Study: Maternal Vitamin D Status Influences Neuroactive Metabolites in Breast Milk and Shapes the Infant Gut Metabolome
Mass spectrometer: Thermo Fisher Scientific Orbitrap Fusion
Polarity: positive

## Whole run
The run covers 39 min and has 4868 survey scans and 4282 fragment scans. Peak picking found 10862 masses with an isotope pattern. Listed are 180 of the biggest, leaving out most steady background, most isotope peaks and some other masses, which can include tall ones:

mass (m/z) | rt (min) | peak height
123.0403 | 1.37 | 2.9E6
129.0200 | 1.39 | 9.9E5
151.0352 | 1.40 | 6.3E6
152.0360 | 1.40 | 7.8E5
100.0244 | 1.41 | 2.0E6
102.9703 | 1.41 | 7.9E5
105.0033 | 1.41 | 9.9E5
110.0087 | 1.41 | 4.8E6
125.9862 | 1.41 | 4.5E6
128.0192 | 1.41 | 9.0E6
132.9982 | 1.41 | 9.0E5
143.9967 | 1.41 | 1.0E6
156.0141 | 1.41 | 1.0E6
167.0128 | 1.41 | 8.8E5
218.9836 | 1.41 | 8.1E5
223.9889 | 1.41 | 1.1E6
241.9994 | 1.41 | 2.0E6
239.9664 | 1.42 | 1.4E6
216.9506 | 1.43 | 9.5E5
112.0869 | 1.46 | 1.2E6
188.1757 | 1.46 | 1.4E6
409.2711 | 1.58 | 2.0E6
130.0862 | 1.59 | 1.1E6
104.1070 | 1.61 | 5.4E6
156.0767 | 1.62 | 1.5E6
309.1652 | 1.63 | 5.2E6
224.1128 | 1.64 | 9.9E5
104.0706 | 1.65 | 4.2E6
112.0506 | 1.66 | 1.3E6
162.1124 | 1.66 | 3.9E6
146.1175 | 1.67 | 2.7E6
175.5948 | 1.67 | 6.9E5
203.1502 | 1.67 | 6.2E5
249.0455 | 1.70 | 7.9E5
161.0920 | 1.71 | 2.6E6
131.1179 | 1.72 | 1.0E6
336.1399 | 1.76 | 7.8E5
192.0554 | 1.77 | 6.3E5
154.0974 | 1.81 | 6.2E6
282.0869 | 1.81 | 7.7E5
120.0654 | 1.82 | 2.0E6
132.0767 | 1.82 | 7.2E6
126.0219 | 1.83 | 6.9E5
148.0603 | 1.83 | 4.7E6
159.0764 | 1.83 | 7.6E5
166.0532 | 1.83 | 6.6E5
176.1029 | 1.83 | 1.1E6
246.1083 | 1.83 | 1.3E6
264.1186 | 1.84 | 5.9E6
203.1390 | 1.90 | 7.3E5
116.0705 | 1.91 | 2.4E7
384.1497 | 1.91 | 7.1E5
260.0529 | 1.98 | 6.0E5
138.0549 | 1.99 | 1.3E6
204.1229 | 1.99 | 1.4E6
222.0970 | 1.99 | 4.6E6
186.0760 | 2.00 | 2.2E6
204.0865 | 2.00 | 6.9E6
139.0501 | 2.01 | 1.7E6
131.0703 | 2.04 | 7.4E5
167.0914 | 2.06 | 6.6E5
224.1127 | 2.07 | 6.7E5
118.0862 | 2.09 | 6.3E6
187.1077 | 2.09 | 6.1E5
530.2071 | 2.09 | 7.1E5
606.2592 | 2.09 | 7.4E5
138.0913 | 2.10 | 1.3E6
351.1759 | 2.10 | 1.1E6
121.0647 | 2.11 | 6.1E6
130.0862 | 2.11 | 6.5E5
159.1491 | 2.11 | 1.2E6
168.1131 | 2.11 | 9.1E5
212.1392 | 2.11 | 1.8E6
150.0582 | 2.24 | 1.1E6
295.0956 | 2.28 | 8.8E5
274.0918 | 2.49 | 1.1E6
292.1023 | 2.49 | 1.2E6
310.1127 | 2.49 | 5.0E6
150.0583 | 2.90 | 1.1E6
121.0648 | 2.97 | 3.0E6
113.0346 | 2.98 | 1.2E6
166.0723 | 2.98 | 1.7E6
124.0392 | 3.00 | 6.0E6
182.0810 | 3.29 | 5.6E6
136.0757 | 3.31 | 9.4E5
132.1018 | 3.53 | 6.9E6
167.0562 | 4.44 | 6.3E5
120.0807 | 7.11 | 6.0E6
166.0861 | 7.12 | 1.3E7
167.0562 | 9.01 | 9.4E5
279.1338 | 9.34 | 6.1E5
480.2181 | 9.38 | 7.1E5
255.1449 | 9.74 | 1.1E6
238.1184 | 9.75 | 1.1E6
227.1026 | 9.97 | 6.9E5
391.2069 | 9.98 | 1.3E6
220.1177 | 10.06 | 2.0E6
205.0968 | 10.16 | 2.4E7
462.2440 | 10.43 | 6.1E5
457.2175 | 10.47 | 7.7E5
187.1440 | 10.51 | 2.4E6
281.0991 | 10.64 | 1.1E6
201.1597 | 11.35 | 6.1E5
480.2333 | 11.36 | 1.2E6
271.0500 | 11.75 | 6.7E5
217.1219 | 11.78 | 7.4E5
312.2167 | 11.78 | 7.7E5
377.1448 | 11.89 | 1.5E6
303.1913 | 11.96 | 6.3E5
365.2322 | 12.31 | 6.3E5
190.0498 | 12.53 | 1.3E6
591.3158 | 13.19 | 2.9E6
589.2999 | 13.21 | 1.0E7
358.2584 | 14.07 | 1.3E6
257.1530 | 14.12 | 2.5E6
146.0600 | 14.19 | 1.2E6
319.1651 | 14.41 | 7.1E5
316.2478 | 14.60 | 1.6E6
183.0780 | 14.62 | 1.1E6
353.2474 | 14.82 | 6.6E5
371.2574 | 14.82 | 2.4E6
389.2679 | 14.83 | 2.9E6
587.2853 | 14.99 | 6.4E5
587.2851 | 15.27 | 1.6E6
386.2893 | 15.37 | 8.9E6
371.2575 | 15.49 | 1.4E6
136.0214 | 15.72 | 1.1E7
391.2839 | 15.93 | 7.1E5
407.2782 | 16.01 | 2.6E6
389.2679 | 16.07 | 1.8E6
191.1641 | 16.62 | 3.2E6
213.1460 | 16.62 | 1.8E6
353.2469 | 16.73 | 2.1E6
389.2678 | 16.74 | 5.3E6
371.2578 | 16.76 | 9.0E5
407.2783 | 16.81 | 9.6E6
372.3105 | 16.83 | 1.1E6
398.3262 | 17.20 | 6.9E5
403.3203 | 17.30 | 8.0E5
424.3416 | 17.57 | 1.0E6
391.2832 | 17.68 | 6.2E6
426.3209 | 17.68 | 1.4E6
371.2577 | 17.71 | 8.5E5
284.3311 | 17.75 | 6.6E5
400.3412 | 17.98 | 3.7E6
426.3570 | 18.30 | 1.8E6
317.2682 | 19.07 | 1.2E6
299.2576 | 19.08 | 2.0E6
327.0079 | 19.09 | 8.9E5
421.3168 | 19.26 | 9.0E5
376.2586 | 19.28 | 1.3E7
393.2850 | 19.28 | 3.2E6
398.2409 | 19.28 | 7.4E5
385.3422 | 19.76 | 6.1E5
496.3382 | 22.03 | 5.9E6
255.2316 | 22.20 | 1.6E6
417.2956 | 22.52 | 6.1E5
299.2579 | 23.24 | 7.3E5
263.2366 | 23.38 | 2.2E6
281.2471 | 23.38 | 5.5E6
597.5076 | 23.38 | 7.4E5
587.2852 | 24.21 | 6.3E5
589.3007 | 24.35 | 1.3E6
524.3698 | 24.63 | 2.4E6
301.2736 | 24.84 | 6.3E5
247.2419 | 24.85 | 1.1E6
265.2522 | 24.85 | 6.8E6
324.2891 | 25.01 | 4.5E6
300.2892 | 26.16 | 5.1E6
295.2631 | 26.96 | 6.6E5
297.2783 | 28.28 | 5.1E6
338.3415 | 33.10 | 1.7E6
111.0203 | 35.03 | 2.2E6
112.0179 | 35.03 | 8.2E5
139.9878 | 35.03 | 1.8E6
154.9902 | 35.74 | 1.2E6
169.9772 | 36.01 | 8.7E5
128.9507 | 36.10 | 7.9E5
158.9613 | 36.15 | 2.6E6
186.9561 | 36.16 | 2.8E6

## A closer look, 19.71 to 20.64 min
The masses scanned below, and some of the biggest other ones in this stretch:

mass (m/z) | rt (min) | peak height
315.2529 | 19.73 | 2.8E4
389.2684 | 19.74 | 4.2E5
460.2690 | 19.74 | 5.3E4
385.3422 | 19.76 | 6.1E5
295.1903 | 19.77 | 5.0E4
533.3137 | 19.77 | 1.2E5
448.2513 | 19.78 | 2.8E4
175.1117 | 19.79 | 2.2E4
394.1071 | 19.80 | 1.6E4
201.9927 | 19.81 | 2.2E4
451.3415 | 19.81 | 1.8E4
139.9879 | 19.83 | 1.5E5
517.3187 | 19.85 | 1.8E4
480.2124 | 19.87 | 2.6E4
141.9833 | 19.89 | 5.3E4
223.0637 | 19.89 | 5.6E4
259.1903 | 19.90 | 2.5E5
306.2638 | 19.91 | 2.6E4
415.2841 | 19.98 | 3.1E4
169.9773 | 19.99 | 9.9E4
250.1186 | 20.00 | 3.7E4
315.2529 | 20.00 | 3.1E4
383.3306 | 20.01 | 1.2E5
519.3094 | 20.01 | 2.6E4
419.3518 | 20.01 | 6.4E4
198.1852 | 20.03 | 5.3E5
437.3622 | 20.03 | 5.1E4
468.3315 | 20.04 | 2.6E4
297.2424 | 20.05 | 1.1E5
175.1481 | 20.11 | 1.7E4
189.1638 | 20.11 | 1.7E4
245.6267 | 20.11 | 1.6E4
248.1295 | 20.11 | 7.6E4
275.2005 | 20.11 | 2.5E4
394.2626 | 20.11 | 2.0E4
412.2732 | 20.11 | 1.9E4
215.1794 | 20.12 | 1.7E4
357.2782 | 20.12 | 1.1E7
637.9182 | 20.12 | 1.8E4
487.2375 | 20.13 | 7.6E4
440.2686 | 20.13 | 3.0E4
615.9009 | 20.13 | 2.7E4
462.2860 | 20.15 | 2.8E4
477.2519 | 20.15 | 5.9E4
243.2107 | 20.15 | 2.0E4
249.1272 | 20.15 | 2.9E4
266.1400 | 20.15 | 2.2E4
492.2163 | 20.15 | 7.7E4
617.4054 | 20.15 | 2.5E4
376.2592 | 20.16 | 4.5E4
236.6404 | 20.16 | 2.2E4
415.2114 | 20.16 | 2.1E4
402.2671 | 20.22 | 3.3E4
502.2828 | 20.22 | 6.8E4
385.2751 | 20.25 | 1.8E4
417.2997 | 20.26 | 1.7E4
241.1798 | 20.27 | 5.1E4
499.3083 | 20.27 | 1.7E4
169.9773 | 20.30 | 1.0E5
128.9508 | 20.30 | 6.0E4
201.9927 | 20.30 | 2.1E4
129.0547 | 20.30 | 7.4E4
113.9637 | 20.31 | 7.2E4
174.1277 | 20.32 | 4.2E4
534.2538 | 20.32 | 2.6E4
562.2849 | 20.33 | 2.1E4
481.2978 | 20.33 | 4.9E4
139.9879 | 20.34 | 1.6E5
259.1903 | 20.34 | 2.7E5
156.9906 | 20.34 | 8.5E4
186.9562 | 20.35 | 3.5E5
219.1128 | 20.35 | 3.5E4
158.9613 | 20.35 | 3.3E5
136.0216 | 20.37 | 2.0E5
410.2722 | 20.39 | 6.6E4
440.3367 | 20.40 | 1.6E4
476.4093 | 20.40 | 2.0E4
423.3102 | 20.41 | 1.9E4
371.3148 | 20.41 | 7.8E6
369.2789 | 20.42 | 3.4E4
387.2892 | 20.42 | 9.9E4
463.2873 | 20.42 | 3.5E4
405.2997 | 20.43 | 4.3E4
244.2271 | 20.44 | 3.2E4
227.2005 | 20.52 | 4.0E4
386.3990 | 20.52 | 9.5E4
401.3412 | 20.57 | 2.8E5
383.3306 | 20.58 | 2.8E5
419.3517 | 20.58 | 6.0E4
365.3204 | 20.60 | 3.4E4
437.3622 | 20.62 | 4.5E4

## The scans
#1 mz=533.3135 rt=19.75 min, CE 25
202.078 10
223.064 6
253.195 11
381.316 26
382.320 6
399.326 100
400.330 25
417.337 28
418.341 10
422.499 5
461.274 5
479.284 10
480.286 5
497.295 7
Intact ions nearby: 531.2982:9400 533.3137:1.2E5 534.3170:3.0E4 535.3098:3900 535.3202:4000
The ion is C27H49O8S+.

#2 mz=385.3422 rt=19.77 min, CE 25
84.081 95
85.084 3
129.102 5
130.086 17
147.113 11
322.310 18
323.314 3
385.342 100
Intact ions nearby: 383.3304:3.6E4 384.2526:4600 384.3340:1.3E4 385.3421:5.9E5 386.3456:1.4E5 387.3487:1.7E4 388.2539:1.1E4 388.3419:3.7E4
Ion C22H45N2O3+, likely [M+H]+ of C22H44N2O3; structure open. Class: Carboxylic acids and derivatives.
Annotated peaks:
84.081: C5H10N+
129.102: C6H13N2O+
130.086: C6H12NO2+
147.113: C6H15N2O2+
322.310: C21H40NO+ (CH5NO2 lost)
385.342: C22H45N2O3+ precursor
Structure candidates for C22H44N2O3 [M+H]+, most likely first:
2-amino-6-(hexadecanoylamino)hexanoic acid, CCCCCCCCCCCCCCCC(=O)NCCCCC(N)C(=O)O (0.18)
Lys-C16:0, CCCCCCCCCCCCCCCC(=O)NC(CCCCN)C(=O)O (0.12)
something else (0.70)

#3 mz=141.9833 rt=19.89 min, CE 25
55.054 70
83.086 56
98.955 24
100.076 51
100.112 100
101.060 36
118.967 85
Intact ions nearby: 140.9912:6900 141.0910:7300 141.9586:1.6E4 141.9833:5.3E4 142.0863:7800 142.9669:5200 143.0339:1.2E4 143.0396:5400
Not annotated.

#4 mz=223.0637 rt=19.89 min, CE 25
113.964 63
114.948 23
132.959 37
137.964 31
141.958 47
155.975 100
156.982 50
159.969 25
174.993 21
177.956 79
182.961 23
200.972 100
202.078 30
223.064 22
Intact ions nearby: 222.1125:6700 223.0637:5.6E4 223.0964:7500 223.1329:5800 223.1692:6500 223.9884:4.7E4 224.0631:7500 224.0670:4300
Reads as inorganic or metal-containing ion.

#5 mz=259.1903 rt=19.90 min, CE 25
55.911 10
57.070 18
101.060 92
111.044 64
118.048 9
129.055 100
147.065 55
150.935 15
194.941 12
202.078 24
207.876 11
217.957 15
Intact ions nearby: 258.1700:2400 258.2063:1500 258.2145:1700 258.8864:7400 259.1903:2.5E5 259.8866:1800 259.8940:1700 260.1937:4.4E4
[M+H]+ of C14H26O4; probably Mono(2-ethylhexyl) adipate, CCCCC(CC)COC(=O)CCCCC(=O)O or a near isomer. Class: Fatty Acyls.
Annotated peaks:
57.070: C4H9+
101.060: C5H9O2+
111.044: C6H7O2+
129.055: C6H9O3+
147.065: C6H11O4+
Structure candidates for C14H26O4 [M+H]+, most likely first:
Mono(2-ethylhexyl) adipate, CCCCC(CC)COC(=O)CCCCC(=O)O (0.19)
Diisobutyl adipate, CC(C)COC(=O)CCCCC(=O)OCC(C)C (0.04)
something else (0.77)

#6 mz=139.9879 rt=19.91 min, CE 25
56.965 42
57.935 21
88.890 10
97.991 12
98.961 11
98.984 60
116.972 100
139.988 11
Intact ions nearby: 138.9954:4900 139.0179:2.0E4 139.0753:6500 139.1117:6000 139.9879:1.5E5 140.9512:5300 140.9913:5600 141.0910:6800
Reads as inorganic or metal-containing ion.

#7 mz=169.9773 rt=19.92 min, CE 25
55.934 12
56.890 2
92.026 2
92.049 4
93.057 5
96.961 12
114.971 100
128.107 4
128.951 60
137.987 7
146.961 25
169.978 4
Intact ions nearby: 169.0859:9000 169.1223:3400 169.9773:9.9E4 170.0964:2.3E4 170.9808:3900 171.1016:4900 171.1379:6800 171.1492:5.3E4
Reads as inorganic or metal-containing ion.

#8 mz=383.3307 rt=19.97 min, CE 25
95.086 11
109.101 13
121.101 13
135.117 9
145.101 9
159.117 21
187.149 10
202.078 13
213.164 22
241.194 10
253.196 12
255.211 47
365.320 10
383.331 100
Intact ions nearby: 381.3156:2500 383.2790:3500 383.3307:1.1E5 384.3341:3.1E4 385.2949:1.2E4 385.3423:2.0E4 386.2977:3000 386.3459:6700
The ion is C27H43O+. Class: Steroids and steroid derivatives.
Annotated peaks:
95.086: C7H11+
109.101: C8H13+
121.101: C9H13+
135.117: C10H15+
145.101: C11H13+
159.117: C12H15+
187.149: C14H19+
213.164: C16H21+
241.194: C18H25+
253.196: C19H25+
255.211: C19H27+
365.320: C27H41+ (H2O lost)
383.331: C27H43O+ precursor
Structure candidates, most likely first:
CC(C)=CC=CC(C)C1CCC2C3CC=C4CC(O)CCC4(C)C3CCC12C as [M+H]+ (0.13)
20,22-dihydroxycholesterol, CC(C)CCC(O)C(C)(O)C1CCC2C3CC=C4CC(O)CCC4(C)C3CCC21C as [M+H-2H2O]+ (0.09)
CC(C=CC1CC1C)C1CCC2C3CCC4=CC(O)CCC4(C)C3CCC12C as [M+H]+ (0.05)
CC(C)C1CCC1(C)C1CCC2C3=CC=C4CC(O)CCC4(C)C3CCC21C as [M+H]+ (0.04)
something else (0.69)

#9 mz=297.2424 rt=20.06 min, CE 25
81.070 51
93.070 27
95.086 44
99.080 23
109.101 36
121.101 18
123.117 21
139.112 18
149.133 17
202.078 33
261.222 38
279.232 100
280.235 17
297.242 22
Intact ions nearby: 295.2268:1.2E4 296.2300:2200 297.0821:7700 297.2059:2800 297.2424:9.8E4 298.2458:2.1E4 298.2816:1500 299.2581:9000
The ion is C18H33O3+.
Annotated peaks:
81.070: C6H9+
93.070: C7H9+
95.086: C7H11+
99.080: C6H11O+
109.101: C8H13+
121.101: C9H13+
123.117: C9H15+
139.112: C9H15O+
149.133: C11H17+
261.222: C18H29O+ (2 H2O lost)
279.232: C18H31O2+ (H2O lost)
297.242: C18H33O3+ precursor

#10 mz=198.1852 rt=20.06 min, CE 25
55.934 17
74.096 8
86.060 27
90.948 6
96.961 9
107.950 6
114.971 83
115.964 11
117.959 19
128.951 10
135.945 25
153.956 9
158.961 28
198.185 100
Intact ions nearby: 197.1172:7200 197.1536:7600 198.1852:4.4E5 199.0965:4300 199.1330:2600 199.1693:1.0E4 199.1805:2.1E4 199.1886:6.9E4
Tentative composition C12H24NO+. This scan alone may not settle the call. Some main peaks are unassigned, so the spectrum may be mixed.

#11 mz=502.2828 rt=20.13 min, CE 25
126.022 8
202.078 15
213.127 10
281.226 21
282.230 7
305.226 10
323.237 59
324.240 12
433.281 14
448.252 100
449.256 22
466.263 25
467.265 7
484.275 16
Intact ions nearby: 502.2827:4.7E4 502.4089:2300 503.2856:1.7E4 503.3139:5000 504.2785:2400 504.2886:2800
[M+H]+ of C25H43NO7S; a weak lead is CC(CC(=O)NCCS(=O)(=O)O)C1CCC2C3C(O)CC4CC(O)CCC4(C)C3CC(O)C12C or something close to it. Class: Steroids and steroid derivatives.
Annotated peaks:
126.022: C2H8NO3S+
213.127: C15H17O+
305.226: C23H29+
323.237: C23H31O+
433.281: C25H39NO5+•
448.252: C25H38NO4S+ (3 H2O lost)
466.263: C25H40NO5S+ (2 H2O lost)
Structure candidates for C25H43NO7S [M+H]+, most likely first:
CC(CC(=O)NCCS(=O)(=O)O)C1CCC2C3C(O)CC4CC(O)CCC4(C)C3CC(O)C12C (0.18)
something else (0.82)

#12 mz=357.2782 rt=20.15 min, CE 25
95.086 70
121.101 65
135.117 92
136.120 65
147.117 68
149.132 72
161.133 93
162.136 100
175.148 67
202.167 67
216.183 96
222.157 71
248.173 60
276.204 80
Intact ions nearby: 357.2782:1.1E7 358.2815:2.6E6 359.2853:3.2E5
The ion is C24H37O2+. Some main peaks are unassigned, so the spectrum may be mixed.

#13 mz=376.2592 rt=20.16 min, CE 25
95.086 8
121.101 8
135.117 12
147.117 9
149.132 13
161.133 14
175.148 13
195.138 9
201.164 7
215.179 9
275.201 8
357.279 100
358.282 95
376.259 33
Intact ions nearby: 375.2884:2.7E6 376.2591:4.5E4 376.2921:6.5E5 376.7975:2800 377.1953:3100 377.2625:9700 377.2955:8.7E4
Tentative composition C21H34N3O3+. The call may need more than this one scan. Some main peaks are unassigned, so the spectrum may be mixed. The spectrum may be mixed.

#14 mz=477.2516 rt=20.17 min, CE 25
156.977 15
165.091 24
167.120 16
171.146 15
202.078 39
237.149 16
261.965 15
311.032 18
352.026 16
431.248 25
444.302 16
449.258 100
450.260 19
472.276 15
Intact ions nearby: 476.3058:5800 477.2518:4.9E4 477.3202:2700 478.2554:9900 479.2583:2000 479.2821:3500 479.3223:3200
Precursor loses CO to 449.258. Ranked ion formulas (unconfirmed): C23H43O6P2+, score 0.18.

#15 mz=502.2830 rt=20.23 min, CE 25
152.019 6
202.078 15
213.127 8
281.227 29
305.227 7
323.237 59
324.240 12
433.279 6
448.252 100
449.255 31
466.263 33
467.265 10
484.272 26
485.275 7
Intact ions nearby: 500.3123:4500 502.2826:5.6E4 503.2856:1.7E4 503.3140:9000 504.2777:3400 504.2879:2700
[M+H]+ of C25H43NO7S; a weak lead is CC(CC(=O)NCCS(=O)(=O)O)C1CCC2C3C(O)CC4CC(O)CCC4(C)C3CC(O)C12C or something close to it.
Annotated peaks:
152.019: C3H6NO6+
213.127: C15H17O+
305.227: C23H29+
323.237: C23H31O+
448.252: C25H38NO4S+ (3 H2O lost)
466.263: C25H40NO5S+ (2 H2O lost)
484.272: C25H42NO6S+ (H2O lost)
Structure candidates for C25H43NO7S [M+H]+, most likely first:
CC(CC(=O)NCCS(=O)(=O)O)C1CCC2C3C(O)CC4CC(O)CCC4(C)C3CC(O)C12C (0.18)
something else (0.82)

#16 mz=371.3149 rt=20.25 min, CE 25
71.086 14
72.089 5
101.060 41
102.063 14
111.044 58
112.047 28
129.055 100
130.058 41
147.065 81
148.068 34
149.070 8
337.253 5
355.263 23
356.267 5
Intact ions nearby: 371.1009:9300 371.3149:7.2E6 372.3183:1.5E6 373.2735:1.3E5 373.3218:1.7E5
[M+H]+ of C22H42O4; best candidate, uncertain: Di(2-ethylhexyl) adipate, CCCCC(CC)COC(=O)CCCCC(=O)OCC(CC)CCCC. Class: Fatty Acyls.
Annotated peaks:
71.086: C5H11+
101.060: C5H9O2+
111.044: C6H7O2+
129.055: C6H9O3+
147.065: C6H11O4+
Structure candidates for C22H42O4 [M+H]+, most likely first:
Di(2-ethylhexyl) adipate, CCCCC(CC)COC(=O)CCCCC(=O)OCC(CC)CCCC (0.69)
something else (0.31)

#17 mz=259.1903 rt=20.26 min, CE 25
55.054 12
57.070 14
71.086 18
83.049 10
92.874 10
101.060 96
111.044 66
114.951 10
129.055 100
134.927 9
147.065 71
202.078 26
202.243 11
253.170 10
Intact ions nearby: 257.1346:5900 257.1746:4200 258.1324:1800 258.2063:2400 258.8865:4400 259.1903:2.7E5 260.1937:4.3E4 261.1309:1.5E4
[M+H]+ of C14H26O4; probably Mono(2-ethylhexyl) adipate, CCCCC(CC)COC(=O)CCCCC(=O)O or a near isomer. Class: Fatty Acyls.
Annotated peaks:
55.054: C4H7+
57.070: C4H9+
71.086: C5H11+
83.049: C5H7O+
101.060: C5H9O2+
111.044: C6H7O2+
129.055: C6H9O3+
147.065: C6H11O4+
Structure candidates for C14H26O4 [M+H]+, most likely first:
Mono(2-ethylhexyl) adipate, CCCCC(CC)COC(=O)CCCCC(=O)O (0.20)
Diisobutyl adipate, CC(C)COC(=O)CCCCC(=O)OCC(C)C (0.04)
something else (0.76)

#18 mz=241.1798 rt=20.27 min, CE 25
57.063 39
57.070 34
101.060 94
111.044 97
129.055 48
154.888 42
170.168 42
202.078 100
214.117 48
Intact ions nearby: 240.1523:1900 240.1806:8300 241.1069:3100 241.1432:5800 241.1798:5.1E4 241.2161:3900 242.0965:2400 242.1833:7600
The ion is C14H25O3+.
Annotated peaks:
57.070: C4H9+
101.060: C5H9O2+
111.044: C6H7O2+
129.055: C6H9O3+

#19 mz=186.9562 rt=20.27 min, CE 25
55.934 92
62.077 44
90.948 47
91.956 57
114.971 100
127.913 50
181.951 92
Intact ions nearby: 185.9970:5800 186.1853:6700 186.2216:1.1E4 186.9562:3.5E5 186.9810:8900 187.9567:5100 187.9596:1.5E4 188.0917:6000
Reads as inorganic or metal-containing ion.

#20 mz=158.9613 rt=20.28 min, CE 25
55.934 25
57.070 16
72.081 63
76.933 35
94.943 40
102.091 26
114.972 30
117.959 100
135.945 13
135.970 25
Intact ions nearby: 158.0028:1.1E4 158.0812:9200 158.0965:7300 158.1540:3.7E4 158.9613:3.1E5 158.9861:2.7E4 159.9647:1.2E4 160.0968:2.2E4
Reads as salt cluster ion.

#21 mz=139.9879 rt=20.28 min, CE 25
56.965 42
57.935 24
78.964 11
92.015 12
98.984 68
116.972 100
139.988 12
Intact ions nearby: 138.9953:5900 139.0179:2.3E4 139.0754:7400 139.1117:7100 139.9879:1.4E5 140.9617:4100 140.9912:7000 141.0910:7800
Reads as inorganic or metal-containing ion.

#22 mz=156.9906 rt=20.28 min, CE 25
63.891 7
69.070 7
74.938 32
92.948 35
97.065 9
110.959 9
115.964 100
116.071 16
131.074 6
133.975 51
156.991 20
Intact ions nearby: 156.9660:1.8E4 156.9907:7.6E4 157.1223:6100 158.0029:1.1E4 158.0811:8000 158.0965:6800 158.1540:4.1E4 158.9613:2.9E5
Reads as inorganic or metal-containing ion.

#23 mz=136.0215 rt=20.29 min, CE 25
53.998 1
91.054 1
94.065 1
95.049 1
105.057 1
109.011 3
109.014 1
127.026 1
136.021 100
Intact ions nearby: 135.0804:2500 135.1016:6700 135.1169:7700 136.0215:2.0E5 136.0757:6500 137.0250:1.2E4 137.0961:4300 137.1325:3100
The ion is C7H6NS+.

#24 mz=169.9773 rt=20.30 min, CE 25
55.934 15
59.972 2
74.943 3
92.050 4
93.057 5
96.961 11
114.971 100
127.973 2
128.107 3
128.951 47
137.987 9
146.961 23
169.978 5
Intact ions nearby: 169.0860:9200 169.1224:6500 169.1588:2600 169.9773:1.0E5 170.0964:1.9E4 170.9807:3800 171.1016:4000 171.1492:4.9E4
Reads as inorganic or metal-containing ion.

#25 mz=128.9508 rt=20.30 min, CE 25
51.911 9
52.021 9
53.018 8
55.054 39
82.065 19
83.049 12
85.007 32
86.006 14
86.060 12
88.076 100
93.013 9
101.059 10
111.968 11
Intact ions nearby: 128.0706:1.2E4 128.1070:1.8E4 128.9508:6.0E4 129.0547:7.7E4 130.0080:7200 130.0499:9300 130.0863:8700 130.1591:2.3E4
Unassigned. The spectrum may be mixed.

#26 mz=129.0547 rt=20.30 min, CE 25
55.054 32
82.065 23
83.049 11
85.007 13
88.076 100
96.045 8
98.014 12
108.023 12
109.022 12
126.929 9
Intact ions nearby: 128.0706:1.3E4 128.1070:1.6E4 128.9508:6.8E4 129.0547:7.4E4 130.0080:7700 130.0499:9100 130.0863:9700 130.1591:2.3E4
The ion is C6H9O3+. This scan alone may not settle the call. Some main peaks are unassigned, so the spectrum may be mixed. The spectrum may be mixed.

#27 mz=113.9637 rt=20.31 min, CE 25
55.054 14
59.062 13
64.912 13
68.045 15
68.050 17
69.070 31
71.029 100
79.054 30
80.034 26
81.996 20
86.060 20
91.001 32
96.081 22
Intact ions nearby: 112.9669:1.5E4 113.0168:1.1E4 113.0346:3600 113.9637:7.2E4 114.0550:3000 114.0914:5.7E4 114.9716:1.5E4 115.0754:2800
Not annotated.

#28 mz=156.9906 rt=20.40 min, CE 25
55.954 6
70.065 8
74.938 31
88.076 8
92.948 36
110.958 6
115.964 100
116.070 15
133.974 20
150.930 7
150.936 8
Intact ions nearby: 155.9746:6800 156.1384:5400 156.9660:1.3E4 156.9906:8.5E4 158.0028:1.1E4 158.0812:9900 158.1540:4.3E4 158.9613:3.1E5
Reads as inorganic or metal-containing ion.

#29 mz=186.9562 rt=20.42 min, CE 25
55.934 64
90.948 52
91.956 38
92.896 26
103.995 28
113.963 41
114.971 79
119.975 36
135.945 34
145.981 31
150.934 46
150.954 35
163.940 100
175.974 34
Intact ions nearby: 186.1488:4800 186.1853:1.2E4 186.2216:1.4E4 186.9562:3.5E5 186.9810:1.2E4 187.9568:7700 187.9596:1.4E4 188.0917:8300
Reads as inorganic or metal-containing ion.

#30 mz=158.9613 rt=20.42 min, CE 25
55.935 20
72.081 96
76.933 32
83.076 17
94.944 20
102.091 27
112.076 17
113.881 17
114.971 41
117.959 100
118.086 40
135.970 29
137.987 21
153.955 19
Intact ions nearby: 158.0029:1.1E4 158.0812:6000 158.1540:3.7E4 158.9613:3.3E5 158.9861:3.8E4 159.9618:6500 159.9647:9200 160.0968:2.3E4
Reads as salt cluster ion.

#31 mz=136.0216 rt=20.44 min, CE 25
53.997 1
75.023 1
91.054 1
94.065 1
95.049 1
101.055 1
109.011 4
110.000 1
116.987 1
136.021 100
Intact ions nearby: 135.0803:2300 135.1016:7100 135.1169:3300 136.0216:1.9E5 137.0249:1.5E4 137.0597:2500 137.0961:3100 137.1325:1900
The ion is C7H6NS+.

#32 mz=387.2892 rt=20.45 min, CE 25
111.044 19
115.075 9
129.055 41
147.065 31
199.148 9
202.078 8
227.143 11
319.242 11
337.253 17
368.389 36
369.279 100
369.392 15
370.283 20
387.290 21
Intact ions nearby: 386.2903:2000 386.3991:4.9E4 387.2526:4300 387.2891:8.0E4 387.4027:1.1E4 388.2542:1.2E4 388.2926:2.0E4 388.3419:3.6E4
The ion is C25H39O3+.
Annotated peaks:
111.044: C6H7O2+
115.075: C6H11O2+
129.055: C6H9O3+
199.148: C15H19+
227.143: C16H19O+
319.242: C24H31+
337.253: C24H33O+
369.279: C25H37O2+ (H2O lost)
387.290: C25H39O3+ precursor

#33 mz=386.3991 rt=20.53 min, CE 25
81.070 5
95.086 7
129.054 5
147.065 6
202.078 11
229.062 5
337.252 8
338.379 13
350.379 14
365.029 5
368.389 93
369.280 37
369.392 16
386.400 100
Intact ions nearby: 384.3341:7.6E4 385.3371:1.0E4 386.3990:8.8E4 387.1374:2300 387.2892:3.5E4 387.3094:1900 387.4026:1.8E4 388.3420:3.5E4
Tentative composition C24H52NO2+.
Annotated peaks:
81.070: C6H9+
95.086: C7H11+
338.379: C23H48N+ (CH4O2 lost)
350.379: C24H48N+ (2 H2O lost)
368.389: C24H50NO+ (H2O lost)
386.400: C24H52NO2+ precursor

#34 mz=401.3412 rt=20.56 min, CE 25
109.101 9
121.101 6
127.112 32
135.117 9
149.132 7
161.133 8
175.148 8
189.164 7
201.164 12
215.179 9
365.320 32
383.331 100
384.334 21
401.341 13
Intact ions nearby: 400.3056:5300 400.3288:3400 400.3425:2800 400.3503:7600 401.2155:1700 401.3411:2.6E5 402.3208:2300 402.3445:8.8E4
Level 3: C27H44O2 | [M+H]+ | 24-oxocholesterol (LMST01010133) or isomer | CC(C)C(=O)CCC(C)C1CCC2C3CC=C4CC(O)CCC4(C)C3CCC12C.
Annotated peaks:
109.101: C8H13+
121.101: C9H13+
127.112: C8H15O+
135.117: C10H15+
161.133: C12H17+
175.148: C13H19+
201.164: C15H21+
215.179: C16H23+
365.320: C27H41+ (2 H2O lost)
383.331: C27H43O+ (H2O lost)
401.341: C27H45O2+ precursor

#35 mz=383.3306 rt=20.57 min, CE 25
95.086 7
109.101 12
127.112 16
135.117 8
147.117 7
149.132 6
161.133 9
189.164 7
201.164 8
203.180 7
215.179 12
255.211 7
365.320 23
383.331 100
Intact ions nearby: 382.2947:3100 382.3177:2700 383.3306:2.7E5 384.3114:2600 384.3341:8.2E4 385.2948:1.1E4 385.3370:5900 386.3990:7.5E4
Comes out with scan 34, and together they fit one molecule, C27H44O2, as [M+H]+ there and [M+H-H2O]+ here. So this ion is probably C27H43O+.
Annotated peaks:
95.086: C7H11+
109.101: C8H13+
127.112: C8H15O+
135.117: C10H15+
147.117: C11H15+
149.132: C11H17+
161.133: C12H17+
189.164: C14H21+
201.164: C15H21+
203.180: C15H23+
215.179: C16H23+
255.211: C19H27+
365.320: C27H41+ (H2O lost)
383.331: C27H43O+ precursor

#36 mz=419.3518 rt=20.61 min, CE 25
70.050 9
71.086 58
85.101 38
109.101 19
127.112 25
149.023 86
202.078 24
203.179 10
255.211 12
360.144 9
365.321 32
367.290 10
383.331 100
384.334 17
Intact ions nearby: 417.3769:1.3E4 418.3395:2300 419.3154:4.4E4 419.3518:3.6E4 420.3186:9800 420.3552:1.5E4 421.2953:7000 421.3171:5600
Tentative composition C27H47O3+. Class: Steroids and steroid derivatives. The spectrum may be mixed.
Annotated peaks:
71.086: C5H11+
85.101: C6H13+
109.101: C8H13+
127.112: C8H15O+
203.179: C15H23+
365.321: C27H41+ (3 H2O lost)
383.331: C27H43O+ (2 H2O lost)
Structure candidates, most likely first:
7alpha,12alpha-dihydroxy-5beta-cholestan-3-one, CC(C)CCCC(C)C1CCC2C3C(O)CC4CC(=O)CCC4(C)C3CC(O)C12C as [M+H]+ (0.08)
CC(C)CCCC(C)C1CCC2C3C(O)C4OC45CC(O)CCC5(C)C3CCC12C as [M+H]+ (0.07)
Cholestane-3,7,12,25-tetrol, CC(CCCC(C)(C)O)C1CCC2C3C(O)CC4CC(O)CCC4(C)C3CC(O)C12C as [M+H-H2O]+ (0.06)
something else (0.79)

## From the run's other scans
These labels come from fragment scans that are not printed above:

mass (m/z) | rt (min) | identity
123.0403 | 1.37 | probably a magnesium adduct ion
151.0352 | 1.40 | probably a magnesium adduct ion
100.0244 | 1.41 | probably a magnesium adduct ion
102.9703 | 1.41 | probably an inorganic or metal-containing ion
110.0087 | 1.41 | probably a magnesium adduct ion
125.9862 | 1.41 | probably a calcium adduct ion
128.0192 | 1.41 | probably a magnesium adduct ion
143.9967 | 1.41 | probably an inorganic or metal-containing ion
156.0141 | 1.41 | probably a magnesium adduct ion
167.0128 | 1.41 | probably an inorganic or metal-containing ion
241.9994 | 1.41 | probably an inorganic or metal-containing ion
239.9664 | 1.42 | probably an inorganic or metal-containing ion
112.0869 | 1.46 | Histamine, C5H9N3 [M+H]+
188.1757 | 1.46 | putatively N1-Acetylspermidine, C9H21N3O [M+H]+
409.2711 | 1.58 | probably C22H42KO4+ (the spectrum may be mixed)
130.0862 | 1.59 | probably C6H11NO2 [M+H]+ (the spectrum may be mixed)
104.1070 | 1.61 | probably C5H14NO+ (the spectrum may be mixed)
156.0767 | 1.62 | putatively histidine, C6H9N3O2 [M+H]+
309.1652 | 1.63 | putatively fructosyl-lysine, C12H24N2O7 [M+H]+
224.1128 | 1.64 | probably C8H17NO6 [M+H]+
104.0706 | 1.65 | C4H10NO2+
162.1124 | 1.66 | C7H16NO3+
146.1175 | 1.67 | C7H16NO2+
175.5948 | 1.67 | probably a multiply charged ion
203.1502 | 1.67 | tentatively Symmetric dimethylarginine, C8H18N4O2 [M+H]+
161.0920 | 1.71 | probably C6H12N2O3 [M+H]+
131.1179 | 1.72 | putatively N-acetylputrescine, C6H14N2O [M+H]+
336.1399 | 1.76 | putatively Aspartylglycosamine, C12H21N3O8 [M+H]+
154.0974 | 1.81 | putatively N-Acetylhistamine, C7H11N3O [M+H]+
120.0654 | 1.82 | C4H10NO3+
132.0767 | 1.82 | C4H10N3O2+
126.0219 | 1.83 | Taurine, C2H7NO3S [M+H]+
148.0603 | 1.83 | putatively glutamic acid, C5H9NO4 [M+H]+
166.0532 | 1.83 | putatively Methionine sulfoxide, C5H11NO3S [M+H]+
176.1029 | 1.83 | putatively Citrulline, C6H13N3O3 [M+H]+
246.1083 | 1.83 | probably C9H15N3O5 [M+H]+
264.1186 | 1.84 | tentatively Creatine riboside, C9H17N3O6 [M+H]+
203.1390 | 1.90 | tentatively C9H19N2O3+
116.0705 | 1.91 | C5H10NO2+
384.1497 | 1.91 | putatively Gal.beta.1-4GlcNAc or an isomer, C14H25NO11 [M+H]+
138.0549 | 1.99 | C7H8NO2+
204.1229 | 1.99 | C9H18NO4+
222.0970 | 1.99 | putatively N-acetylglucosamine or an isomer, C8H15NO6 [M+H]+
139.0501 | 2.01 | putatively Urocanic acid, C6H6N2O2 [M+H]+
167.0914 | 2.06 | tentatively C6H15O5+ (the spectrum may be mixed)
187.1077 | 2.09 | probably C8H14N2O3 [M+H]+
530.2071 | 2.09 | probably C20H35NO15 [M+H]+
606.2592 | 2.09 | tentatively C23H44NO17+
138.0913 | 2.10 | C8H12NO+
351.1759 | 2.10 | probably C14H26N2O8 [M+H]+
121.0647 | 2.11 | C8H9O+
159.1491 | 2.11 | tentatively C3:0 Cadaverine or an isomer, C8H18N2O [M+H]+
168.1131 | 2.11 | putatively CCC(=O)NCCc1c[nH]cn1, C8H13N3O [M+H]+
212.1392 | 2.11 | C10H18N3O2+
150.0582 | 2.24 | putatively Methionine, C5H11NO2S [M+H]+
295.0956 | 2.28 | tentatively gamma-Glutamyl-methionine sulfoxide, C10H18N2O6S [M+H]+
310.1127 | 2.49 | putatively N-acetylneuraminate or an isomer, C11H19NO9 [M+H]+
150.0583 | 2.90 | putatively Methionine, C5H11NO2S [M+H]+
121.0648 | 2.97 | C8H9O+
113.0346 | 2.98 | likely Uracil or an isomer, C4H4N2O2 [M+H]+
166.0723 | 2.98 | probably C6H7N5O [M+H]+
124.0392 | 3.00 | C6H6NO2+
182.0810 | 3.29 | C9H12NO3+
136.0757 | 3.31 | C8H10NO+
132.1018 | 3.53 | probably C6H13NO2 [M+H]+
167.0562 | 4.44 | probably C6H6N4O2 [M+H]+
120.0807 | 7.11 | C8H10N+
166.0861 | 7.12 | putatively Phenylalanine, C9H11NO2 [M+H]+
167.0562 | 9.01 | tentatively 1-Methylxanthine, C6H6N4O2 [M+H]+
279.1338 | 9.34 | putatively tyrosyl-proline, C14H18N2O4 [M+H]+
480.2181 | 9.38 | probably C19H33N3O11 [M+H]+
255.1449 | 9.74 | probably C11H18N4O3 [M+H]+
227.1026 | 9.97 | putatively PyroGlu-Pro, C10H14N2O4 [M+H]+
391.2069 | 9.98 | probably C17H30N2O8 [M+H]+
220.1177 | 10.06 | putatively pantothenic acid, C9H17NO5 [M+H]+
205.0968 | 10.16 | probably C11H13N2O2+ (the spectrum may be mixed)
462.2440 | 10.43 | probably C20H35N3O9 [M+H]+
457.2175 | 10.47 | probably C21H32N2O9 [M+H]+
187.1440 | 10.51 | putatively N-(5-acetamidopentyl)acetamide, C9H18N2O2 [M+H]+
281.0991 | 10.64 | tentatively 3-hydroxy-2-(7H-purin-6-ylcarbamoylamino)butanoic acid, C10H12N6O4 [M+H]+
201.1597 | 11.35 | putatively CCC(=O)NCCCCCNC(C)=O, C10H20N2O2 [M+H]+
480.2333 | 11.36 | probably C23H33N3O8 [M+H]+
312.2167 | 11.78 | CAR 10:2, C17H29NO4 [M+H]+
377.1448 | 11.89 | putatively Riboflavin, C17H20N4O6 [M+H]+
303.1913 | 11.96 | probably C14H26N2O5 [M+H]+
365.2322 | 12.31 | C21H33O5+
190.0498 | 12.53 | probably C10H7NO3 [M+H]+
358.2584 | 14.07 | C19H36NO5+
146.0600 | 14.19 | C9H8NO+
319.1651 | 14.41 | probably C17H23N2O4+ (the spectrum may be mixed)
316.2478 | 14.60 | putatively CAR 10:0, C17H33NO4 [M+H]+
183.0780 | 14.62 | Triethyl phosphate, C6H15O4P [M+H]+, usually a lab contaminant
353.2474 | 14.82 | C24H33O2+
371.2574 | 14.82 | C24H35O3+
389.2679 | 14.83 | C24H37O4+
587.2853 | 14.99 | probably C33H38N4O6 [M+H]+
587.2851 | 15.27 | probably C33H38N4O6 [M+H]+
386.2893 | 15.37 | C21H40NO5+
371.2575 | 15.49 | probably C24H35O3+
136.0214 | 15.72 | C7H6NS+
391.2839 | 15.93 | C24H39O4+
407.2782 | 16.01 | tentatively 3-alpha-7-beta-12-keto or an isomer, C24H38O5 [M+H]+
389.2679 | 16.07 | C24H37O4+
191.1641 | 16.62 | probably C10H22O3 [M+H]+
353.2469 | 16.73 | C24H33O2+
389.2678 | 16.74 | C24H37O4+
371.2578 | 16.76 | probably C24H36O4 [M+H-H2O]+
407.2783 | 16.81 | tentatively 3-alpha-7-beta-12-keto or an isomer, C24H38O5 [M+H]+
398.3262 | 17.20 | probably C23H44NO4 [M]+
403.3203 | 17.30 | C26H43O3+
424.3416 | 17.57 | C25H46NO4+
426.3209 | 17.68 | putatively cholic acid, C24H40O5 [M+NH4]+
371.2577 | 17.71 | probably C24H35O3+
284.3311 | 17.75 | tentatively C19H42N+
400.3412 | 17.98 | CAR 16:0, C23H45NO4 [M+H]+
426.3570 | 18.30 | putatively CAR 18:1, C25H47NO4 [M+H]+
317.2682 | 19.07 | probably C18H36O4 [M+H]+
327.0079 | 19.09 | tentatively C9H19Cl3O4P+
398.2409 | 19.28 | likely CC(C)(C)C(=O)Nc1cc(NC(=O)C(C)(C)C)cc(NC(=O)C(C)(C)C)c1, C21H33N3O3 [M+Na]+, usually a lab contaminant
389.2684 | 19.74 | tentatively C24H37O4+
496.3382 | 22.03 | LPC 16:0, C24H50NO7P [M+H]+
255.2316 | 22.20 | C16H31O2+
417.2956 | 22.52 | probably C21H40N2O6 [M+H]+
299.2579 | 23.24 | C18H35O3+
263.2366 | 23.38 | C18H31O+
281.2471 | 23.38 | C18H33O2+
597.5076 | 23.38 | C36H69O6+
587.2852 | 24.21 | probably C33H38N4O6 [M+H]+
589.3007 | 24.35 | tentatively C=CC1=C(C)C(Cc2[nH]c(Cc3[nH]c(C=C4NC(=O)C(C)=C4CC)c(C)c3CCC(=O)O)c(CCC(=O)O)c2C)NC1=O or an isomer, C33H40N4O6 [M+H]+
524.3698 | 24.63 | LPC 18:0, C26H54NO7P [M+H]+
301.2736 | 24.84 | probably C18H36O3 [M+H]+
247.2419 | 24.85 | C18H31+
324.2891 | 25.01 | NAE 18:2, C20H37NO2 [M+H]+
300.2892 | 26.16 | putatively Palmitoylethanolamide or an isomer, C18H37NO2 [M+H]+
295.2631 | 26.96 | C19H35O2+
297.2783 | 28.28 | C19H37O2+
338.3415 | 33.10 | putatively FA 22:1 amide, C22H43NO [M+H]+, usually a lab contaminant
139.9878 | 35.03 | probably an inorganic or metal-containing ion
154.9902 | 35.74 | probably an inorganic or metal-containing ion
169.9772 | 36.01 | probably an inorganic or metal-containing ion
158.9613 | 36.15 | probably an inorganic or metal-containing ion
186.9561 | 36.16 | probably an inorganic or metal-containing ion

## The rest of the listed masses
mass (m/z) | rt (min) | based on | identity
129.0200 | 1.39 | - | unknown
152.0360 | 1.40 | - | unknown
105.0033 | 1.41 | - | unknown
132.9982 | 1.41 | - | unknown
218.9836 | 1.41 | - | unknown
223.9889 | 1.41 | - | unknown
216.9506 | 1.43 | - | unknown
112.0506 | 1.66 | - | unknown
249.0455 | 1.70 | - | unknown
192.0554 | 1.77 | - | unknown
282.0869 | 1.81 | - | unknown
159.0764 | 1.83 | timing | probably [M+H-NH3]+ of the molecule that gives 176.1029 (putatively Citrulline)
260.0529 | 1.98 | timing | probably [M+K]+ of the molecule that gives 222.0970 (putatively N-acetylglucosamine or an isomer)
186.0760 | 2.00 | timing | probably [M+H-2H2O]+ of the molecule that gives 222.0970 (putatively N-acetylglucosamine or an isomer)
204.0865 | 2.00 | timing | probably [M+H-H2O]+ of the molecule that gives 222.0970 (putatively N-acetylglucosamine or an isomer)
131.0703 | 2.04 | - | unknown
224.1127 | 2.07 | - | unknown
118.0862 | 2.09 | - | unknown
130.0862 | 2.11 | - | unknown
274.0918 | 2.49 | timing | probably [M+H-2H2O]+ of the molecule that gives 310.1127 (putatively N-acetylneuraminate or an isomer)
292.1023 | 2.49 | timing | probably [M+H-H2O]+ of the molecule that gives 310.1127 (putatively N-acetylneuraminate or an isomer)
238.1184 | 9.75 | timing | probably [M+H-NH3]+ of the molecule that gives 255.1449 (C11H18N4O3)
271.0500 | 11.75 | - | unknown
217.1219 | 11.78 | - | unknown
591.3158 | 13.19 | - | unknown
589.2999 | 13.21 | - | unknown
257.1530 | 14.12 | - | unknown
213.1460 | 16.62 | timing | probably [M+Na]+ of the molecule that gives 191.1641 (C10H22O3)
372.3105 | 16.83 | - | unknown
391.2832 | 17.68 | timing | probably [M+H-H2O]+ of the molecule that gives 426.3209 (putatively cholic acid)
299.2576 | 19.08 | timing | probably [M+H-H2O]+ of the molecule that gives 317.2682 (C18H36O4)
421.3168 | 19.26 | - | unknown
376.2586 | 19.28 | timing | probably [M+H]+ of the molecule that gives 398.2409 (C21H33N3O3), usually a lab contaminant
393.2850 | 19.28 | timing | probably [M+NH4]+ of the molecule that gives 398.2409 (C21H33N3O3), usually a lab contaminant
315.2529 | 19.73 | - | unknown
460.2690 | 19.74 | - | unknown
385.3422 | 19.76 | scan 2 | probably C22H44N2O3 [M+H]+
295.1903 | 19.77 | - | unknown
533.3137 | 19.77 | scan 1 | probably C27H49O8S+
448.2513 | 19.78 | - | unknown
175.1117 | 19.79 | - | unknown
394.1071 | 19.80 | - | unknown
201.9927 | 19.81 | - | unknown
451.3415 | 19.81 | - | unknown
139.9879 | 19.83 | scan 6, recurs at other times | probably an inorganic or metal-containing ion (perhaps background, or a peak's tail)
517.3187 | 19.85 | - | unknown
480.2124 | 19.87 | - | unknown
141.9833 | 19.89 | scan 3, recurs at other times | unknown (perhaps background, or a peak's tail)
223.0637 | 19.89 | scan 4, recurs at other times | probably an inorganic or metal-containing ion (perhaps background, or a peak's tail)
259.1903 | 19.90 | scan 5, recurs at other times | likely Mono(2-ethylhexyl) adipate or an isomer, C14H26O4 [M+H]+, usually a lab contaminant (perhaps background, or a peak's tail)
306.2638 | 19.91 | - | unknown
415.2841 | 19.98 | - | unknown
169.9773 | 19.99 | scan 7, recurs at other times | probably an inorganic or metal-containing ion (perhaps background, or a peak's tail)
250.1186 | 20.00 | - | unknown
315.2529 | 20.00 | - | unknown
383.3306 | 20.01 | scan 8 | C27H43O+
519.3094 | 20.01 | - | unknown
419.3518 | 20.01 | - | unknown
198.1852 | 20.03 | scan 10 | tentatively C12H24NO+ (the spectrum may be mixed)
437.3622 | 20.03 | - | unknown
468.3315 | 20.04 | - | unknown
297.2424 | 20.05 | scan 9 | C18H33O3+
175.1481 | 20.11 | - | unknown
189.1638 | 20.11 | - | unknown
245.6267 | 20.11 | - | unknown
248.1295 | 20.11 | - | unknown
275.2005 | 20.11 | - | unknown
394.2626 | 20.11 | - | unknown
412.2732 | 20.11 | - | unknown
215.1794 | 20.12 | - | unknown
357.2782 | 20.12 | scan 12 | probably C24H37O2+ (the spectrum may be mixed)
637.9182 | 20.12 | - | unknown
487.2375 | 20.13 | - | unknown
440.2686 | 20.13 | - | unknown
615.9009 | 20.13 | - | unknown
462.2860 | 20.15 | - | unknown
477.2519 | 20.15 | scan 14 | unknown
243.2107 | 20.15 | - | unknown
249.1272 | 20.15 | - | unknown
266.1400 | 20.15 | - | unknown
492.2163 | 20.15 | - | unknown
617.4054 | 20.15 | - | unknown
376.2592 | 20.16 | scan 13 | tentatively C21H34N3O3+ (the spectrum may be mixed)
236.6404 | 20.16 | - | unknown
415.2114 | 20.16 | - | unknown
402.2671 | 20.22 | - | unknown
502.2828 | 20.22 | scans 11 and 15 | tentatively CC(CC(=O)NCCS(=O)(=O)O)C1CCC2C3C(O)CC4CC(O)CCC4(C)C3CC(O)C12C or an isomer, C25H43NO7S [M+H]+
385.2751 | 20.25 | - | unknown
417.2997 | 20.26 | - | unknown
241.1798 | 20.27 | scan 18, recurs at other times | C14H25O3+ (perhaps background, or a peak's tail)
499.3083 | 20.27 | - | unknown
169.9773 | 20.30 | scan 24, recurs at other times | probably an inorganic or metal-containing ion (perhaps background, or a peak's tail)
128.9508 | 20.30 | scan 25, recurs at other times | unknown (perhaps background, or a peak's tail)
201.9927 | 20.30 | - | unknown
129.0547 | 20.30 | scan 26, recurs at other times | probably C6H9O3+ (the spectrum may be mixed) (perhaps background, or a peak's tail)
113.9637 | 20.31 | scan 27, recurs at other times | unknown (perhaps background, or a peak's tail)
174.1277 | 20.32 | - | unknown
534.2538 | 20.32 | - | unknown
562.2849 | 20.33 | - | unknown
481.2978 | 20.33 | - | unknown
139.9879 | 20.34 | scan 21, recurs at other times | probably an inorganic or metal-containing ion (perhaps background, or a peak's tail)
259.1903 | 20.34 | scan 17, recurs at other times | likely Mono(2-ethylhexyl) adipate or an isomer, C14H26O4 [M+H]+, usually a lab contaminant (perhaps background, or a peak's tail)
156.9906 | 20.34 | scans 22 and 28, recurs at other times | probably an inorganic or metal-containing ion (perhaps background, or a peak's tail)
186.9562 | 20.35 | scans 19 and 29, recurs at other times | probably an inorganic or metal-containing ion (perhaps background, or a peak's tail)
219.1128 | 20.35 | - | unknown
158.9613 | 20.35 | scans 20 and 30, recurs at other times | probably a salt cluster ion (perhaps background, or a peak's tail)
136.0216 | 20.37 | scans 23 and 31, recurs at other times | probably C7H6NS+ (perhaps background, or a peak's tail)
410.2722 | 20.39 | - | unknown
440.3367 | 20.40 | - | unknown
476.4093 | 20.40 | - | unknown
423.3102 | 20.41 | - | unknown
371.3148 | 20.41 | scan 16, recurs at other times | tentatively Di(2-ethylhexyl) adipate, C22H42O4 [M+H]+, usually a lab contaminant (perhaps background, or a peak's tail)
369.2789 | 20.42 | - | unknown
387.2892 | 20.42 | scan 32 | C25H39O3+
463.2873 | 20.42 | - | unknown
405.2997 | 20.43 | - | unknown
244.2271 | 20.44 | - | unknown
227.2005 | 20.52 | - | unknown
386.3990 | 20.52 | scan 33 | tentatively C24H52NO2+
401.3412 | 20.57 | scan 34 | tentatively 24-oxocholesterol (LMST01010133) or an isomer, C27H44O2 [M+H]+
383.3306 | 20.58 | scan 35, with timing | probably [M+H-H2O]+ of the molecule that gives 401.3412 (tentatively 24-oxocholesterol (LMST01010133) or an isomer)
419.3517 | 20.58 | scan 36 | tentatively C27H47O3+ (the spectrum may be mixed)
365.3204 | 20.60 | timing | probably [M+H-2H2O]+ of the molecule that gives 401.3412 (tentatively 24-oxocholesterol (LMST01010133) or an isomer)
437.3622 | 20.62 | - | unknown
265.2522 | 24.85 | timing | probably [M+H-2H2O]+ of the molecule that gives 301.2736 (C18H36O3)
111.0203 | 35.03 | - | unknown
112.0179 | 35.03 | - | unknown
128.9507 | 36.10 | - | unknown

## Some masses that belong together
- At 1.83 min, 2 masses probably come from one molecule, putatively Citrulline (C6H13N3O3): 176.1029 [M+H]+ and 159.0764 [M+H-NH3]+.
- At 1.99 min, 4 masses probably come from one molecule, putatively N-acetylglucosamine or an isomer (C8H15NO6): 222.0970 [M+H]+, 260.0529 [M+K]+, 204.0865 [M+H-H2O]+ and 186.0760 [M+H-2H2O]+.
- At 2.49 min, 3 masses probably come from one molecule, putatively N-acetylneuraminate or an isomer (C11H19NO9): 310.1127 [M+H]+, 292.1023 [M+H-H2O]+ and 274.0918 [M+H-2H2O]+.
- At 9.74 min, 2 masses probably come from one molecule, C11H18N4O3: 255.1449 [M+H]+ and 238.1184 [M+H-NH3]+.
- At 16.62 min, 2 masses probably come from one molecule, C10H22O3: 191.1641 [M+H]+ and 213.1460 [M+Na]+.
- At 17.68 min, 2 masses probably come from one molecule, putatively cholic acid (C24H40O5): 426.3209 [M+NH4]+ and 391.2832 [M+H-H2O]+.
- At 19.07 min, 2 masses probably come from one molecule, C18H36O4: 317.2682 [M+H]+ and 299.2576 [M+H-H2O]+.
- At 19.28 min, 3 masses probably come from one molecule, likely CC(C)(C)C(=O)Nc1cc(NC(=O)C(C)(C)C)cc(NC(=O)C(C)(C)C)c1 (C21H33N3O3), usually a lab contaminant: 398.2409 [M+Na]+, 376.2586 [M+H]+ and 393.2850 [M+NH4]+.
- At 20.57 min, 3 masses probably come from one molecule, tentatively 24-oxocholesterol (LMST01010133) or an isomer (C27H44O2): 401.3412 [M+H]+, 383.3306 [M+H-H2O]+ and 365.3204 [M+H-2H2O]+.
- At 24.84 min, 2 masses probably come from one molecule, C18H36O3: 301.2736 [M+H]+ and 265.2522 [M+H-2H2O]+.